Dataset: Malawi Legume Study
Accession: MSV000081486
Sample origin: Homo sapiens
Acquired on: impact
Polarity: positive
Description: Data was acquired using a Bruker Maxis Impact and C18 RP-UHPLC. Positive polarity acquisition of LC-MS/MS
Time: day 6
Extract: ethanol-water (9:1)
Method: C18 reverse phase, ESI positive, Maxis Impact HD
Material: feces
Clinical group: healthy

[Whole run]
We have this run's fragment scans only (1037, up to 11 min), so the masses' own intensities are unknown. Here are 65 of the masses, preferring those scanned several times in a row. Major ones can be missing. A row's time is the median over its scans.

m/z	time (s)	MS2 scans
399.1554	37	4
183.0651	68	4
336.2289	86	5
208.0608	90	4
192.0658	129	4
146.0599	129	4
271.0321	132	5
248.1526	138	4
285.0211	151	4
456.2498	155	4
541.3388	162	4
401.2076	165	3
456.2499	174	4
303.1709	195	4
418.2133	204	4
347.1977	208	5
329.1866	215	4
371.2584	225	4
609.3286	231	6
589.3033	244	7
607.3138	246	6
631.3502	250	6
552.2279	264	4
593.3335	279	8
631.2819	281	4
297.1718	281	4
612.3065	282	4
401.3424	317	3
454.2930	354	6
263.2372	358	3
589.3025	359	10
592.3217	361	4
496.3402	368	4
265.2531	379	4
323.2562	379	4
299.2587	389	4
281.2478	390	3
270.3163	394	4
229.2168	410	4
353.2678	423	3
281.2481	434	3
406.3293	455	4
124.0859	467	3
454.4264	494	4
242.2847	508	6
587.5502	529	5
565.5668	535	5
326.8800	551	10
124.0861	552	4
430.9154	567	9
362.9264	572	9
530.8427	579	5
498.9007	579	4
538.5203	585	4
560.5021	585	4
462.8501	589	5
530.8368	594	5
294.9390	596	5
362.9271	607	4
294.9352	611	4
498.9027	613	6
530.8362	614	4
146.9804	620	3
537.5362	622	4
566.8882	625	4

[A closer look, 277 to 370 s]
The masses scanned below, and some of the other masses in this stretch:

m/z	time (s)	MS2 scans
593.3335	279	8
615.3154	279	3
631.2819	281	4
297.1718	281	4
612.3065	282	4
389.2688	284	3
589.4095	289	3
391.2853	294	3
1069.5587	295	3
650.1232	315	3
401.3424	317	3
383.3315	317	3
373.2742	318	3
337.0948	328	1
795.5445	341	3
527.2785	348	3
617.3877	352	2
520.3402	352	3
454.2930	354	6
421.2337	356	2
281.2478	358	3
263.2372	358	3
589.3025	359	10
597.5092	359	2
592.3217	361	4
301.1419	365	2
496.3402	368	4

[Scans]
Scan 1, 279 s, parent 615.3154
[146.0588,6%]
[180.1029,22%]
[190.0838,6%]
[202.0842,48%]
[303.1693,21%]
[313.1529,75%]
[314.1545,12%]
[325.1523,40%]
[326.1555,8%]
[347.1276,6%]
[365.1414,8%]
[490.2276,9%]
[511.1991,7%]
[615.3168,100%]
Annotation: [M+Na]+ of C33H44N4O6; best candidate, uncertain: Urobilinogen, CCC1=C(C)C(Cc2[nH]c(Cc3[nH]c(CC4NC(=O)C(C)=C4CC)c(C)c3CCC(=O)O)c(CCC(=O)O)c2C)NC1=O. Likely class: Tetrapyrroles and derivatives.
Annotated peaks: 180.1029 C10H14NO2+ | 202.0842 C10H13NNaO2+ | 490.2276 C26H33N3NaO5+ | 615.3168 C33H44N4NaO6+ precursor
Chance of each structure for C33H44N4O6 [M+Na]+: Urobilinogen, CCC1=C(C)C(Cc2[nH]c(Cc3[nH]c(CC4NC(=O)C(C)=C4CC)c(C)c3CCC(=O)O)c(CCC(=O)O)c2C)NC1=O (0.53) | CCC1=C(C)C(Cc2[nH]c(Cc3[nH]c(CC4NC(=O)C(CC)=C4C)c(C)c3CCC(=O)O)c(CCC(=O)O)c2C)NC1=O (0.16) | other (0.31)

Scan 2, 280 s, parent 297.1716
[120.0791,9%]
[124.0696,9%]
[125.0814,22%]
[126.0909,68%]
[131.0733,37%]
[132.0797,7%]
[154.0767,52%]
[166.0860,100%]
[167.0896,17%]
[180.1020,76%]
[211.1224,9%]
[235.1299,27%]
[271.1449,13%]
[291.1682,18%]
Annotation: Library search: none. Formula candidates: C17H21N4O+, score 0.65. If right, neutral C17H20N4O, [M+H]+. Under C17H21N4O+: assigned ions: 211.1224 C14H15N2+, 132.0797 C9H10N+, 126.0909 C7H12NO+, 125.0814 C5H9N4+.

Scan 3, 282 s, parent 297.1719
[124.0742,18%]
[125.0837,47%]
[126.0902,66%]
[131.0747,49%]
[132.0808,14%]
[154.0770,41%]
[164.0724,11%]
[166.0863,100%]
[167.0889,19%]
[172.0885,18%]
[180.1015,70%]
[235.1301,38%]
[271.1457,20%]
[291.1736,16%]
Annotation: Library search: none. Formula candidates: C17H21N4O+, score 0.42.

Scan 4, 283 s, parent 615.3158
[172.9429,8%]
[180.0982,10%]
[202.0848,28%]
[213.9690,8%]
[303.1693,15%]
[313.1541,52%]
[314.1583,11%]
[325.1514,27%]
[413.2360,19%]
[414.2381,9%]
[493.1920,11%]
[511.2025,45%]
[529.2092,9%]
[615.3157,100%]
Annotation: [M+Na]+ of C33H44N4O6; best candidate, uncertain: Urobilinogen, CCC1=C(C)C(Cc2[nH]c(Cc3[nH]c(CC4NC(=O)C(C)=C4CC)c(C)c3CCC(=O)O)c(CCC(=O)O)c2C)NC1=O. Likely class: Tetrapyrroles and derivatives.
Annotated peaks: 529.2092 C27H30N4NaO6+ (loss of C6H14) | 615.3157 C33H44N4NaO6+ precursor
Chance of each structure for C33H44N4O6 [M+Na]+: Urobilinogen, CCC1=C(C)C(Cc2[nH]c(Cc3[nH]c(CC4NC(=O)C(C)=C4CC)c(C)c3CCC(=O)O)c(CCC(=O)O)c2C)NC1=O (0.61) | CCC1=C(C)C(Cc2[nH]c(Cc3[nH]c(CC4NC(=O)C(CC)=C4C)c(C)c3CCC(=O)O)c(CCC(=O)O)c2C)NC1=O (0.07) | other (0.32)

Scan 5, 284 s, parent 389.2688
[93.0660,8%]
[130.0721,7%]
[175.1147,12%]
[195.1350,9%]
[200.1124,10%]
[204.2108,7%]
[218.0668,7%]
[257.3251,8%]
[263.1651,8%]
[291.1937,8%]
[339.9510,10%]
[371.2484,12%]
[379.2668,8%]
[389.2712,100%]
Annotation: Best ion formula, uncertain: C24H37O4+. A better scan would help confirm this.

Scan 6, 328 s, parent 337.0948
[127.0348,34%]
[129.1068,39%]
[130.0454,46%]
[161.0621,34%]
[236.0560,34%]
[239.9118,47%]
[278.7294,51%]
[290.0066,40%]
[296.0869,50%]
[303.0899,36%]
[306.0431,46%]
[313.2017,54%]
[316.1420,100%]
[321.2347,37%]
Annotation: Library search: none. No confident formula. Losses from the precursor: C6H8O6 to 161.0621.

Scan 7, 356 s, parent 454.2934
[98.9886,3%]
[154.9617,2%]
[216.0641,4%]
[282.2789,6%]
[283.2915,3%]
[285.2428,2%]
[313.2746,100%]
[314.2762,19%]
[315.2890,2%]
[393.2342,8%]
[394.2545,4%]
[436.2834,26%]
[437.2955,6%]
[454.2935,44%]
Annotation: Fragments are those of a lysophosphatidylethanolamine. Mass fits LPE 16:0, C21H44NO7P, as [M+H]+. The spectrum gives chain length, not branching or attachment site.
Annotated peaks: 282.2789 C18H36NO+ | 313.2746 C19H37O3+ | 436.2834 C21H43NO6P+ (loss of H2O) | 454.2935 C21H45NO7P+ precursor

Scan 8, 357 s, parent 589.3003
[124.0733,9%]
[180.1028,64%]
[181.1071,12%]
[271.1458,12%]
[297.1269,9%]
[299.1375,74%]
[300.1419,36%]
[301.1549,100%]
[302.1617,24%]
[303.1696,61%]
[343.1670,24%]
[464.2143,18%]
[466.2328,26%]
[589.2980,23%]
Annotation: Ion C33H41N4O6+, likely [M+H]+ of C33H40N4O6; structure open. Likely class: Tetrapyrroles and derivatives.
Annotated peaks: 180.1028 C10H14NO2+ | 271.1458 C16H19N2O2+ | 297.1269 C22H17O+ | 301.1549 C17H21N2O3+ | 302.1617 C14H24NO6+ | 303.1696 C17H23N2O3+ | 466.2328 C26H32N3O5+ | 589.2980 C33H41N4O6+ precursor

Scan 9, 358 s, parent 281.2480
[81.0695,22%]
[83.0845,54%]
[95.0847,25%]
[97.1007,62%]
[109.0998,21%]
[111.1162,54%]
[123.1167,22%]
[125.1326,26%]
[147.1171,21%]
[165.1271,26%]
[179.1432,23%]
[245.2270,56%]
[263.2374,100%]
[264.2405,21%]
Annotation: Composition C18H33O2+; not identified further. Likely class: Fatty Acyls.
Annotated peaks: 81.0695 C6H9+ | 83.0845 C6H11+ | 95.0847 C7H11+ | 97.1007 C7H13+ | 111.1162 C8H15+ | 123.1167 C9H15+ | 125.1326 C9H17+ | 147.1171 C11H15+ | 165.1271 C11H17O+ | 179.1432 C12H19O+ | 245.2270 C18H29+ (loss of 2 H2O) | 263.2374 C18H31O+ (loss of H2O)

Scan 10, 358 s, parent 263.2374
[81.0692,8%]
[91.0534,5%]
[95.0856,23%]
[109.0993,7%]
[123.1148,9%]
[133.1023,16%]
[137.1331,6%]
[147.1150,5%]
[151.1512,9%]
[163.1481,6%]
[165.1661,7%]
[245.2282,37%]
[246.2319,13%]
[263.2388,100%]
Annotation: Composition C18H31O+; not identified further. Likely class: Fatty Acyls.
Annotated peaks: 81.0692 C6H9+ | 91.0534 C7H7+ | 95.0856 C7H11+ | 133.1023 C10H13+ | 137.1331 C10H17+ | 163.1481 C12H19+ | 245.2282 C18H29+ (loss of H2O) | 263.2388 C18H31O+ precursor

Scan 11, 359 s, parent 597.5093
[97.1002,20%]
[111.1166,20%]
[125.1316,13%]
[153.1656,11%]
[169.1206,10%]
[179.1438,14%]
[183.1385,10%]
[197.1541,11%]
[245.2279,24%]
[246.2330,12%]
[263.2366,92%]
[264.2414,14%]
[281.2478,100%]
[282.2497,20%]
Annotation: Composition C36H69O6+; not identified further. Likely class: Fatty Acyls.
Annotated peaks: 97.1002 C7H13+ | 111.1166 C8H15+ | 125.1316 C9H17+ | 179.1438 C12H19O+ | 183.1385 C11H19O2+ | 197.1541 C12H21O2+ | 245.2279 C18H29+ | 263.2366 C18H31O+ | 281.2478 C18H33O2+

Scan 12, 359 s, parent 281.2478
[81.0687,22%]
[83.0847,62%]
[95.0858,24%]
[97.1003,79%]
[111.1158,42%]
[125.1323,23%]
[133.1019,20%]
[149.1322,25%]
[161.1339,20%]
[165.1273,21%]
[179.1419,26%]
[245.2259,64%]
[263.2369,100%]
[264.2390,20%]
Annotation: Composition C18H33O2+; not identified further. Likely class: Fatty Acyls.
Annotated peaks: 81.0687 C6H9+ | 83.0847 C6H11+ | 95.0858 C7H11+ | 97.1003 C7H13+ | 111.1158 C8H15+ | 125.1323 C9H17+ | 133.1019 C10H13+ | 149.1322 C11H17+ | 165.1273 C11H17O+ | 179.1419 C12H19O+ | 245.2259 C18H29+ (loss of 2 H2O) | 263.2369 C18H31O+ (loss of H2O)

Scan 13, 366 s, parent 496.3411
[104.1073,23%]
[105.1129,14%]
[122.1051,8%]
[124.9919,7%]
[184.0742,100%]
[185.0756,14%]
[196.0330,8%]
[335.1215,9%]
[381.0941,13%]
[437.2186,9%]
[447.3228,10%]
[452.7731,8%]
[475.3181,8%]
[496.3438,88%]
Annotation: Fragments are those of a lysophosphatidylcholine. Mass fits LPC 16:0, C24H50NO7P, as [M+H]+. Branching and the place of the chain on the backbone are not determined.
Annotated peaks: 104.1073 C5H14NO+ | 184.0742 C5H15NO4P+ | 496.3438 C24H51NO7P+ precursor

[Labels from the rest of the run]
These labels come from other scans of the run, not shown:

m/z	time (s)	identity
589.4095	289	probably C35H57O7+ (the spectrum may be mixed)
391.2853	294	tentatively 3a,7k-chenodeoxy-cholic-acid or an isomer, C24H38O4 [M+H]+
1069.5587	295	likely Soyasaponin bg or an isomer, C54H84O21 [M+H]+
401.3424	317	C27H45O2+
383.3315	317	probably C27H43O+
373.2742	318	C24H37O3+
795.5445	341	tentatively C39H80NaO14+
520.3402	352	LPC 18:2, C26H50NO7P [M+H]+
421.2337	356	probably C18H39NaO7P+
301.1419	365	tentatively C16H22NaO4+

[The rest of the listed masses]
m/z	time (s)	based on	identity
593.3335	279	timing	probably [M+H]+ of the molecule that gives 615.3154 (tentatively Urobilinogen)
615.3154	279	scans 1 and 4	tentatively Urobilinogen, C33H44N4O6 [M+Na]+
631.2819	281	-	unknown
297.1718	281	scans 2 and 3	unknown
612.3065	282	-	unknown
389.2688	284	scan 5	tentatively C24H37O4+
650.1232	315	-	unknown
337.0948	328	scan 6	unknown
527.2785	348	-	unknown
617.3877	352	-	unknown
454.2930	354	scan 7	LPE 16:0, C21H44NO7P [M+H]+
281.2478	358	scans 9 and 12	C18H33O2+
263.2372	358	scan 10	C18H31O+
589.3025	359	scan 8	probably C33H40N4O6 [M+H]+
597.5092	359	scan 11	C36H69O6+
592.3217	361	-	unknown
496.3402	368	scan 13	LPC 16:0, C24H50NO7P [M+H]+

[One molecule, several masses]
- At 279 s, 2 masses probably come from one molecule, tentatively Urobilinogen (C33H44N4O6): 615.3154 [M+Na]+ and 593.3335 [M+H]+.